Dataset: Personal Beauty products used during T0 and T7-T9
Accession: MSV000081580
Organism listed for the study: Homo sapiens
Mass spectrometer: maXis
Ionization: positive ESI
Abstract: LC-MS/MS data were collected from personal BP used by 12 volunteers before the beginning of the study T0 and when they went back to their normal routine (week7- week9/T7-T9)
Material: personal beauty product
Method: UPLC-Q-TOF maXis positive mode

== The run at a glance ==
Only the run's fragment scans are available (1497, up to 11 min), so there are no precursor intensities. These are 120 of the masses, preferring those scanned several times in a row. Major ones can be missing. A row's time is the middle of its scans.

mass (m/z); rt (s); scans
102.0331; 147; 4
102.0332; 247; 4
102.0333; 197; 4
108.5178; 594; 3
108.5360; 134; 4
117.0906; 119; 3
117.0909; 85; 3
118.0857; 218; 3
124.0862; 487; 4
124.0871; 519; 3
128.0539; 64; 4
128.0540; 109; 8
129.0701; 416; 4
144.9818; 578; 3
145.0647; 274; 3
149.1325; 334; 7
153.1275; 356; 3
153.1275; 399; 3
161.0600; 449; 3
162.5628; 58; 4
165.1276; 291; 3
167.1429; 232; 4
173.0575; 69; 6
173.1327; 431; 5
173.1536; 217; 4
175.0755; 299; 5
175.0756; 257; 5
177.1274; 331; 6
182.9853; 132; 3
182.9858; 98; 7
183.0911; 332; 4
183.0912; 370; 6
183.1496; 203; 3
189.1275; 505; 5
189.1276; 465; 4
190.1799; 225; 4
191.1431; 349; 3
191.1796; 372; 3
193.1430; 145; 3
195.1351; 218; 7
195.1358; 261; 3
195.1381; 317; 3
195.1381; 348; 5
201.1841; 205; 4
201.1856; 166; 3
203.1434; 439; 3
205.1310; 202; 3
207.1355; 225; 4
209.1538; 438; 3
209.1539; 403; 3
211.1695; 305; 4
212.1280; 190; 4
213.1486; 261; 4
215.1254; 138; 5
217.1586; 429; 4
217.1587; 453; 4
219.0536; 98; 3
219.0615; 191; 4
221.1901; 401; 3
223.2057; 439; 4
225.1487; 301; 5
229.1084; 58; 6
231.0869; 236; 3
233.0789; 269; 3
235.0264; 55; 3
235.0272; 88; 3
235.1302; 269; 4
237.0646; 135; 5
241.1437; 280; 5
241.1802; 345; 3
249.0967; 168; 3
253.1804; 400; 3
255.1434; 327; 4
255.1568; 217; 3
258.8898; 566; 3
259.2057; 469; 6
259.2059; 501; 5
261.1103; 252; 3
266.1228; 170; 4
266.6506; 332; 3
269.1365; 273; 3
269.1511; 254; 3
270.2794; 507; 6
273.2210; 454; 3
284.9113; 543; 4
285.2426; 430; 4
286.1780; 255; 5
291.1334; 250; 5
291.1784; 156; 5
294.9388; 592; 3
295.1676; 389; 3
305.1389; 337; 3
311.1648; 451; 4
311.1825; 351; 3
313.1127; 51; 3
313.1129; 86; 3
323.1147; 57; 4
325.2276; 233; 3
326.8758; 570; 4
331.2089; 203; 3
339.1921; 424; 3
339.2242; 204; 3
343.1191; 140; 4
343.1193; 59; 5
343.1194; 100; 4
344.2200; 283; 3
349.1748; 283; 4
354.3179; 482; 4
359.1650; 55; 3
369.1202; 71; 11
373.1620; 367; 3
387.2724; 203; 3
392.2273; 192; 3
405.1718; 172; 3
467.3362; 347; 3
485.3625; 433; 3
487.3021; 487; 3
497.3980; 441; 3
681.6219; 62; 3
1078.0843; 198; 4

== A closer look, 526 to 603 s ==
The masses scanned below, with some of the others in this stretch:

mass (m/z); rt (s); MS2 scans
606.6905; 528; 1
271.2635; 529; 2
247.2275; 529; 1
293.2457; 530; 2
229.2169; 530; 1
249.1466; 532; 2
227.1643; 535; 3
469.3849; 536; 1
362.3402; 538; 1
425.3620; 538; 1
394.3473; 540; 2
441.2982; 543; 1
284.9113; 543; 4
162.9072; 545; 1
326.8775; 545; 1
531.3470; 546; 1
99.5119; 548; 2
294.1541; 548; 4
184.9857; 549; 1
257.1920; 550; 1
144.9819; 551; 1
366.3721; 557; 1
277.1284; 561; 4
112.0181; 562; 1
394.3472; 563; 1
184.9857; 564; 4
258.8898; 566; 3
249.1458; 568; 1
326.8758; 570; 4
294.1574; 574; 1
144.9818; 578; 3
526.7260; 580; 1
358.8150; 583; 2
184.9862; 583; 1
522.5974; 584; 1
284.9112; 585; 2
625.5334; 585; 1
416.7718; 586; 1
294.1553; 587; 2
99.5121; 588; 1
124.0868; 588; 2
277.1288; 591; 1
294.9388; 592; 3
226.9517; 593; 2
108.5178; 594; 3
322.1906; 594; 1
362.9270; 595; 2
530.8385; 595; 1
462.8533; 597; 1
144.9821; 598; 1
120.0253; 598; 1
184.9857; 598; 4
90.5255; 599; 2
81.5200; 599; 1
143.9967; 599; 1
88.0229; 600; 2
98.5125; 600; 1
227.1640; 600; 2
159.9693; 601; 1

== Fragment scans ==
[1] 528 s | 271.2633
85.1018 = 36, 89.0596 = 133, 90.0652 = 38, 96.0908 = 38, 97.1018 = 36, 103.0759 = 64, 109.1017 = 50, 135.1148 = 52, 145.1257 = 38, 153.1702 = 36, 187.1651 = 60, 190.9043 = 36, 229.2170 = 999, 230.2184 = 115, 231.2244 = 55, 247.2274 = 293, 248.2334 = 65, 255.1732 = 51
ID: Ion C17H35O2+, likely [M+H]+ of C17H34O2; structure open. Class: Fatty Acyls.
Peak assignments:
229.2170 = C14H29O2+
109.1017 = C8H13+
103.0759 = C5H11O2+

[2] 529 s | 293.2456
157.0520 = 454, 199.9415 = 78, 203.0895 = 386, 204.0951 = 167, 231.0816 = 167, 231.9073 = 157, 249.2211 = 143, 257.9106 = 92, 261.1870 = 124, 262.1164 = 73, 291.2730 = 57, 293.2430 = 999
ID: Appears at about the same time as scan 1, and together they fit one molecule, C17H34O2, as [M+H]+ there and [M+Na]+ here. That would make the ion C17H34NaO2+.

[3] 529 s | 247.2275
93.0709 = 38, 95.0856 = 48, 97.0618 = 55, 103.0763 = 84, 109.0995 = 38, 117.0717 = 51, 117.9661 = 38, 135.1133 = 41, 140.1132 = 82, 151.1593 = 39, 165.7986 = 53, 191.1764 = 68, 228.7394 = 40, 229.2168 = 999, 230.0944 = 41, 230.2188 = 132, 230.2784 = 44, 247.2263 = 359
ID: Tentative composition C14H31O3+.
Peak assignments:
247.2263 = C14H31O3+ (precursor)
229.2168 = C14H29O2+
103.0763 = C5H11O2+
95.0856 = C7H11+

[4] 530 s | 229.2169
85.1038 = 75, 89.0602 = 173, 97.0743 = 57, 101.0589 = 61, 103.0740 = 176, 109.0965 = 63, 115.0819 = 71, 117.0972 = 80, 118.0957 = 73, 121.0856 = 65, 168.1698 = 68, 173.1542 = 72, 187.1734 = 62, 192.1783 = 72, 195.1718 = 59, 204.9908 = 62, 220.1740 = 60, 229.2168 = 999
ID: Tentative composition C14H29O2+.

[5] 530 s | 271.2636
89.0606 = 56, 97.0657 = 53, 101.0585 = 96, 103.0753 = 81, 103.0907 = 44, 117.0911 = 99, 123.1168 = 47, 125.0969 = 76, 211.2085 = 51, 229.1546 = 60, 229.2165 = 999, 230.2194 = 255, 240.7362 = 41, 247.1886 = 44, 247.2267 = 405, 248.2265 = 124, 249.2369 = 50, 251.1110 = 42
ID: Ion C17H35O2+, likely [M+H]+ of C17H34O2; structure open.
Ranked candidates for C17H34O2 [M+H]+:
Isopropyl myristate, CCCCCCCCCCCCCC(=O)OC(C)C, p=0.49
Ethyl pentadecanoate, CCCCCCCCCCCCCCC(=O)OCC, p=0.21
Propyl tetradecanoate, CCCCCCCCCCCCCC(=O)OCCC, p=0.03
something else, p=0.27
Peak assignments:
229.2165 = C14H29O2+
125.0969 = C8H13O+
123.1168 = C9H15+
117.0911 = C6H13O2+
103.0753 = C5H11O2+
101.0585 = C5H9O2+
97.0657 = C6H9O+

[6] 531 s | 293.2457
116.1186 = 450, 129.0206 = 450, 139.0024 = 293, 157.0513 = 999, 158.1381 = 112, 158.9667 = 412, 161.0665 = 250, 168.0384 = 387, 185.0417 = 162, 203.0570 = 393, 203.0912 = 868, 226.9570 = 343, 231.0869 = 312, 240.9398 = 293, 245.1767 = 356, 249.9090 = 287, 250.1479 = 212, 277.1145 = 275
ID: Comes out with scan 1, and together they fit one molecule, C17H34O2, as [M+H]+ there and [M+Na]+ here. That would make the ion C17H34NaO2+.

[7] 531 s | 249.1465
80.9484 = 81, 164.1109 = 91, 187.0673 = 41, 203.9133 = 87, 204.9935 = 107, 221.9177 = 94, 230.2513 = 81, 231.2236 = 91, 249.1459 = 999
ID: Composition C13H22NaO3+; not identified further. This ion alone may not settle the call.

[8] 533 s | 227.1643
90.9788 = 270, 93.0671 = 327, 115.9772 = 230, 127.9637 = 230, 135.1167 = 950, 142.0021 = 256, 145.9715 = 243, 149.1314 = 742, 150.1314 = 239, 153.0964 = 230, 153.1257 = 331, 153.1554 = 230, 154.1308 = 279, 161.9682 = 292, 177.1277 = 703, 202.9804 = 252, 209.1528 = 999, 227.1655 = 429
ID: Composition C13H23O3+; not identified further. Much of the strong signal is not assigned to this ion.

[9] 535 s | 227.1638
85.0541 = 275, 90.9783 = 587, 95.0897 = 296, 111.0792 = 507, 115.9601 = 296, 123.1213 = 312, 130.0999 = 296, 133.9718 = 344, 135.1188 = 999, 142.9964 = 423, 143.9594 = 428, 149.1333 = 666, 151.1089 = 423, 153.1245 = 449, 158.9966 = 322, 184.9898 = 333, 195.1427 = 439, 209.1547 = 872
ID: Composition C13H23O3+; not identified further. Much of the strong signal is not assigned to this ion.

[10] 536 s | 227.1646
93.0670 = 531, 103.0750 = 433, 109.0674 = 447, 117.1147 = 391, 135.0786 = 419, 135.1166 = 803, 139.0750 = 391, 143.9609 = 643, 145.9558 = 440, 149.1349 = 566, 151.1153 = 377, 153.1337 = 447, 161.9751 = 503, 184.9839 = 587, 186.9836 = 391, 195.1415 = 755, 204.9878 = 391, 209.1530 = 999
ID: Composition C13H23O3+; not identified further. Much of the strong signal is not assigned to this ion.

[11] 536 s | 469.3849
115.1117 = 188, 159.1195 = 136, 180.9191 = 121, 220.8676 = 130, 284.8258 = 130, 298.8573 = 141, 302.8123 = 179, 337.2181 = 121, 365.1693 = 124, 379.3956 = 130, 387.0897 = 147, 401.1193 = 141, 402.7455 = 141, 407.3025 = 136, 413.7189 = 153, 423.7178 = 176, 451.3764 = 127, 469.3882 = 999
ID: Tentative composition C26H54NaO5+. This ion alone may not settle the call. Much of the strong signal is not assigned to this ion.

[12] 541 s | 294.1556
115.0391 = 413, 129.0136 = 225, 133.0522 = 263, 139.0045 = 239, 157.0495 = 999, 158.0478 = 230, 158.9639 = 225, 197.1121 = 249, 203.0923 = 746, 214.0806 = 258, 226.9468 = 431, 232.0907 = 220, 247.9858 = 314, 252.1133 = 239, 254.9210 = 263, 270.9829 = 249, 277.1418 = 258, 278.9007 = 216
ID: Composition C12H24NO7+; not identified further. Much of the strong signal is not assigned to this ion.

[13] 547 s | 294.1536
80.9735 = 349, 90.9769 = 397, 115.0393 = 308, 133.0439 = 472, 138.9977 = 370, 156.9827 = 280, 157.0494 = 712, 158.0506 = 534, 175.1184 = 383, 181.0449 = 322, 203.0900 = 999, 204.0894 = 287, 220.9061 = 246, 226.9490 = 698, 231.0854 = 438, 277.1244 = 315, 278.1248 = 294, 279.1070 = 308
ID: Composition C12H24NO7+; not identified further. A better scan would help confirm this.

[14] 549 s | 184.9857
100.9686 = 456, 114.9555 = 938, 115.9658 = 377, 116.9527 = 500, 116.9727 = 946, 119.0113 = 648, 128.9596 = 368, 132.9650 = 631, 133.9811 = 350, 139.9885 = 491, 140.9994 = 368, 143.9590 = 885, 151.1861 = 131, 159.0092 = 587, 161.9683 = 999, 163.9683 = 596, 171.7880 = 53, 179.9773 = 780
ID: Likely inorganic or metal-containing ion. A better scan would help confirm this.

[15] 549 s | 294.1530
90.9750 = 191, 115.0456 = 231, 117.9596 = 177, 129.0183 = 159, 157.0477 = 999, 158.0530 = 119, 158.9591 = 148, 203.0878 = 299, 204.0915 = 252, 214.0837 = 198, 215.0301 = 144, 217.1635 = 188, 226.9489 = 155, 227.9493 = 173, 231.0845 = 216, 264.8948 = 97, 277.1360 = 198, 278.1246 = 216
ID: Composition C12H24NO7+; not identified further. A better scan would help confirm this. Much of the strong signal is not assigned to this ion.

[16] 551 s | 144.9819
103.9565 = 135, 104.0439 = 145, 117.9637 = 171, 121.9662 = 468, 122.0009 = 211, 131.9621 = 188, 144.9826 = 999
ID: Likely inorganic or metal-containing ion.

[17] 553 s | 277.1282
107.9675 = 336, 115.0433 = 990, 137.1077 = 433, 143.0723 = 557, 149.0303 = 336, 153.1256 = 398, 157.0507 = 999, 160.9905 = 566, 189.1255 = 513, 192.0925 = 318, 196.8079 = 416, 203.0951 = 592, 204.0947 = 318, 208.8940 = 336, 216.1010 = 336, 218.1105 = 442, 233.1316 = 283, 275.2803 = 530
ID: [M+H]+ of C12H20O7; best candidate, uncertain: Triethyl citrate, CCOC(=O)CC(O)(CC(=O)OCC)C(=O)OCC. Much of the strong signal is not assigned to this ion.

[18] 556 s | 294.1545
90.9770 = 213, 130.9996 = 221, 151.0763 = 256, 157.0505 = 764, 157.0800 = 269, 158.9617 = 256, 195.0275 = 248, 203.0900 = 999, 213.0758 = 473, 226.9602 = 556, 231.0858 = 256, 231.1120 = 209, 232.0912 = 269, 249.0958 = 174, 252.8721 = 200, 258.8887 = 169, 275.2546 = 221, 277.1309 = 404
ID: Tentative composition C12H24NO7+. This ion alone may not settle the call.

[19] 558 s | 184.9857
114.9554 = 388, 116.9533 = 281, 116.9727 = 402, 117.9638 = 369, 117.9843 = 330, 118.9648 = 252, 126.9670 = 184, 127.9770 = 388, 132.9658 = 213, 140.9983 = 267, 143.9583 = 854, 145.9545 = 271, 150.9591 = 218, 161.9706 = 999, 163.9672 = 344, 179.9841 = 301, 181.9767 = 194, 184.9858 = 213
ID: Likely inorganic or metal-containing ion.

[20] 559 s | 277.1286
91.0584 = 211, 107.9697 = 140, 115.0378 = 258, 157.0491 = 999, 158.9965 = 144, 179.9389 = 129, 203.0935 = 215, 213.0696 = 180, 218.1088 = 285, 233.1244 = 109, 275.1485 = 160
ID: [M+H]+ of C12H20O7; best candidate, uncertain: Triethyl citrate, CCOC(=O)CC(O)(CC(=O)OCC)C(=O)OCC.

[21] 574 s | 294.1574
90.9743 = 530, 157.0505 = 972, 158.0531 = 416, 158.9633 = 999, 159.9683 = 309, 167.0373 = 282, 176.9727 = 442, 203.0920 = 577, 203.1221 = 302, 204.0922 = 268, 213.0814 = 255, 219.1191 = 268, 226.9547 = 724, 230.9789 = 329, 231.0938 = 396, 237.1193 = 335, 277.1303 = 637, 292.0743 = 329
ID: Tentative composition C12H24NO7+. This ion alone may not settle the call. Much of the strong signal is not assigned to this ion.

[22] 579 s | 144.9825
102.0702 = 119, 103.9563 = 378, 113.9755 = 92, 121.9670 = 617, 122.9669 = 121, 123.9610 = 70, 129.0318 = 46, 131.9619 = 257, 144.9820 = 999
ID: Likely inorganic or metal-containing ion.

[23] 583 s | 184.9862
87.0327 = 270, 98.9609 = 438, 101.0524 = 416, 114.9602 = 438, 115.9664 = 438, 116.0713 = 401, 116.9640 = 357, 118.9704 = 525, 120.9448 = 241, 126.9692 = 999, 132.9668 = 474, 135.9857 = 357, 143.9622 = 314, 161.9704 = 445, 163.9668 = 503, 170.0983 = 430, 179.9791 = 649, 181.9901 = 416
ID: Likely inorganic or metal-containing ion. A better scan would help confirm this.

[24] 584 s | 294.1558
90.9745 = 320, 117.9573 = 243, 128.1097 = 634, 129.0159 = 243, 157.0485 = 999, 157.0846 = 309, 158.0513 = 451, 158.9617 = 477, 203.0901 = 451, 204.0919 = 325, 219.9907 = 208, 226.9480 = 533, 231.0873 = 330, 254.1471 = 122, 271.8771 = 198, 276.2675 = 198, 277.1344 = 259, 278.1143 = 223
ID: [M+NH4]+ of C12H20O7; a weak lead is Triethyl citrate, CCOC(=O)CC(O)(CC(=O)OCC)C(=O)OCC or something close to it. Much of the strong signal is not assigned to this ion.

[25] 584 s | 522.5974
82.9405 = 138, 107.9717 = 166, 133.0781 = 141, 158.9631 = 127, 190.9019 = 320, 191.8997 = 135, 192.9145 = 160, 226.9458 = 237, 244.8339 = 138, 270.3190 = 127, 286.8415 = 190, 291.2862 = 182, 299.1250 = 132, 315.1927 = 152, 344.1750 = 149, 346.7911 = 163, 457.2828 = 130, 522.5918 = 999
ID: Tentative composition C36H76N+. A better scan would help confirm this. Much of the strong signal is not assigned to this ion.

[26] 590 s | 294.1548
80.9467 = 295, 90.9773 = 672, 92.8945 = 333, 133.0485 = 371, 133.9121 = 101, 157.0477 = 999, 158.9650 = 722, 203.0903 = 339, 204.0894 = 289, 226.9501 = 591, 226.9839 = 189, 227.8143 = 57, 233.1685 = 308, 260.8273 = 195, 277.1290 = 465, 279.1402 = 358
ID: Tentative composition C12H24NO7+. Much of the strong signal is not assigned to this ion.

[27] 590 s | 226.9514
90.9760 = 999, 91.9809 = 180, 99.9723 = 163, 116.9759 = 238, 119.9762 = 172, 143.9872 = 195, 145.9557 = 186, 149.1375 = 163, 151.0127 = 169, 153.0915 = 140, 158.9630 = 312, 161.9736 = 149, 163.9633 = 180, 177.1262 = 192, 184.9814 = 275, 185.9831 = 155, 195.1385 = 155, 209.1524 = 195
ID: Likely salt cluster ion. A better scan would help confirm this.

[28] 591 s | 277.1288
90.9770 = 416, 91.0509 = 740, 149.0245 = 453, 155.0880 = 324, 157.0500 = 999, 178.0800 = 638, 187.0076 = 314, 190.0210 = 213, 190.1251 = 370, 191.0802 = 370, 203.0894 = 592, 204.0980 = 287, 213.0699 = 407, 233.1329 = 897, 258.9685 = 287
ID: Likely Triethyl citrate, CCOC(=O)CC(O)(CC(=O)OCC)C(=O)OCC (C12H20O7, [M+H]+). Much of the strong signal is not assigned to this ion.

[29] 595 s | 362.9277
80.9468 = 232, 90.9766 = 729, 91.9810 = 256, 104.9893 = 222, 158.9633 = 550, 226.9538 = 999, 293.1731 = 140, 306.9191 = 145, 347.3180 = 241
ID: Likely salt cluster ion.

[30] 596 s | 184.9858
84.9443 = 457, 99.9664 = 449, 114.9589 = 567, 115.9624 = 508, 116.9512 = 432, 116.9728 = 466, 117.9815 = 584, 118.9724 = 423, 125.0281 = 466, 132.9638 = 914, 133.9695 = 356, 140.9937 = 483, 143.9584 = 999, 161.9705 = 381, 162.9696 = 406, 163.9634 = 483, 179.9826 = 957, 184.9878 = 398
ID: Likely inorganic or metal-containing ion.

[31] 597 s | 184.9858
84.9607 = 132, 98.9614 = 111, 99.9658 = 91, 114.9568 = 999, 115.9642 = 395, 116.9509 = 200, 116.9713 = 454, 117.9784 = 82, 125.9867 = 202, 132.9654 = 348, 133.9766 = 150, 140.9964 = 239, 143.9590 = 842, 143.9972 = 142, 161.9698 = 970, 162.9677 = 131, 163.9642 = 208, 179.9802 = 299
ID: Likely inorganic or metal-containing ion.

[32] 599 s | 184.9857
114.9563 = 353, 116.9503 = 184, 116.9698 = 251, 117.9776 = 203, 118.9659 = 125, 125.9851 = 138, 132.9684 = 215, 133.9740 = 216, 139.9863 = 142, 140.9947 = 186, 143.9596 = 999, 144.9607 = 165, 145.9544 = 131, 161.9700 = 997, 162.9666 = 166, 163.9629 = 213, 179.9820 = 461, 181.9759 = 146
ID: Likely inorganic or metal-containing ion. A better scan would help confirm this.

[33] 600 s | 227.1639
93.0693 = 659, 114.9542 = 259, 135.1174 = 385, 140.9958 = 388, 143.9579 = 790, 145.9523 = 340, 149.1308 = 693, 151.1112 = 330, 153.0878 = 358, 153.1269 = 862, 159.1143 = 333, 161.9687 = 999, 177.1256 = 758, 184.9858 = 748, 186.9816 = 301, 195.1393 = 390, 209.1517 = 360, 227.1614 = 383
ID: Tentative composition C13H23O3+. Much of the strong signal is not assigned to this ion.

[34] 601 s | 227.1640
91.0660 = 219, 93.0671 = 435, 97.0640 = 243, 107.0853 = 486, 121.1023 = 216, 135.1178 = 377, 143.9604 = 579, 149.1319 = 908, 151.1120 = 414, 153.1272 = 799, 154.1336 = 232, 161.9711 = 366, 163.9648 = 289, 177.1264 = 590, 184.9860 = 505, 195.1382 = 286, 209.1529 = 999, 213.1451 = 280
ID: Composition C13H23O3+; not identified further. Much of the strong signal is not assigned to this ion.

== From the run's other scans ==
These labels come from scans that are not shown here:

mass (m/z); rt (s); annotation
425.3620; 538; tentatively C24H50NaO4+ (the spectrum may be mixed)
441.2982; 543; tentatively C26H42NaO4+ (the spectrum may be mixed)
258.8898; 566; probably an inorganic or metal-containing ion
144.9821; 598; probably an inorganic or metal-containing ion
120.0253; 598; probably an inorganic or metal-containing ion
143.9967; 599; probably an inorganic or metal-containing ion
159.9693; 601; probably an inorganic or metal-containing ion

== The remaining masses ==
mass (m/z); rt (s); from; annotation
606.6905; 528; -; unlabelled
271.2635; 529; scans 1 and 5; probably C17H34O2 [M+H]+
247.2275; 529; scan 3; tentatively C14H31O3+
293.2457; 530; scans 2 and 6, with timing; probably [M+Na]+ of the molecule that gives 271.2635 (C17H34O2)
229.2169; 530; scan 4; tentatively C14H29O2+
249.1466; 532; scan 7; probably C13H22NaO3+
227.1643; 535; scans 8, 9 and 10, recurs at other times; probably C13H23O3+ (the spectrum may be mixed) (perhaps background, or a peak's tail)
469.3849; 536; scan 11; tentatively C26H54NaO5+ (the spectrum may be mixed)
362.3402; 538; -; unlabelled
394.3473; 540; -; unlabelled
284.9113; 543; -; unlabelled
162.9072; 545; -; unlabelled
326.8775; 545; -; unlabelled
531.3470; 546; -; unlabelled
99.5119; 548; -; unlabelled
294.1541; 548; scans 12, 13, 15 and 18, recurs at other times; probably C12H24NO7+ (the spectrum may be mixed) (perhaps background, or a peak's tail)
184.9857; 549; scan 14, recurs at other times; probably an inorganic or metal-containing ion (perhaps background, or a peak's tail)
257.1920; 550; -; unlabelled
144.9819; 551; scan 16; probably an inorganic or metal-containing ion
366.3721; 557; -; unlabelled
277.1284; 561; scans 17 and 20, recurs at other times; tentatively Triethyl citrate, C12H20O7 [M+H]+ (the spectrum may be mixed), usually a lab contaminant (perhaps background, or a peak's tail)
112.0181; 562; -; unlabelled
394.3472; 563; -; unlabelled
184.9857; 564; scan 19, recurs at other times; probably an inorganic or metal-containing ion (perhaps background, or a peak's tail)
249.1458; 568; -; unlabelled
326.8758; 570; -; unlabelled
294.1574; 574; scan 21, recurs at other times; tentatively C12H24NO7+ (the spectrum may be mixed) (perhaps background, or a peak's tail)
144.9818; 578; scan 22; probably an inorganic or metal-containing ion
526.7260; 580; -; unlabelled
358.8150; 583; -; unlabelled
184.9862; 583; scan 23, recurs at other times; probably an inorganic or metal-containing ion (perhaps background, or a peak's tail)
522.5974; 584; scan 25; tentatively C36H76N+ (the spectrum may be mixed)
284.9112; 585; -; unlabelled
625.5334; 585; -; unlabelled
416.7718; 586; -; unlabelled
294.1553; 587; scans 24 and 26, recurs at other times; tentatively Triethyl citrate or an isomer, C12H20O7 [M+NH4]+ (the spectrum may be mixed), usually a lab contaminant (perhaps background, or a peak's tail)
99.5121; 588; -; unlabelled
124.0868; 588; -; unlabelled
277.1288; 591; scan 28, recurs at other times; likely Triethyl citrate, C12H20O7 [M+H]+ (the spectrum may be mixed), usually a lab contaminant (perhaps background, or a peak's tail)
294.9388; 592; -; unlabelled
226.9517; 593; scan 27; probably a salt cluster ion
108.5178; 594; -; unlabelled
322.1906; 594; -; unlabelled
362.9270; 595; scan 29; probably a salt cluster ion
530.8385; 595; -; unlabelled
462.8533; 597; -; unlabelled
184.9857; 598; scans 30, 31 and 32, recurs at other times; probably an inorganic or metal-containing ion (perhaps background, or a peak's tail)
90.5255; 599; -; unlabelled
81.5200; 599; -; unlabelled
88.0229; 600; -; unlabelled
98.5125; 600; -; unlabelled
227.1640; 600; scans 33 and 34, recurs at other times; tentatively C13H23O3+ (the spectrum may be mixed) (perhaps background, or a peak's tail)

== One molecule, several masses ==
- At 529 s, 2 masses probably come from one molecule, C17H34O2: 271.2635 [M+H]+ and 293.2457 [M+Na]+.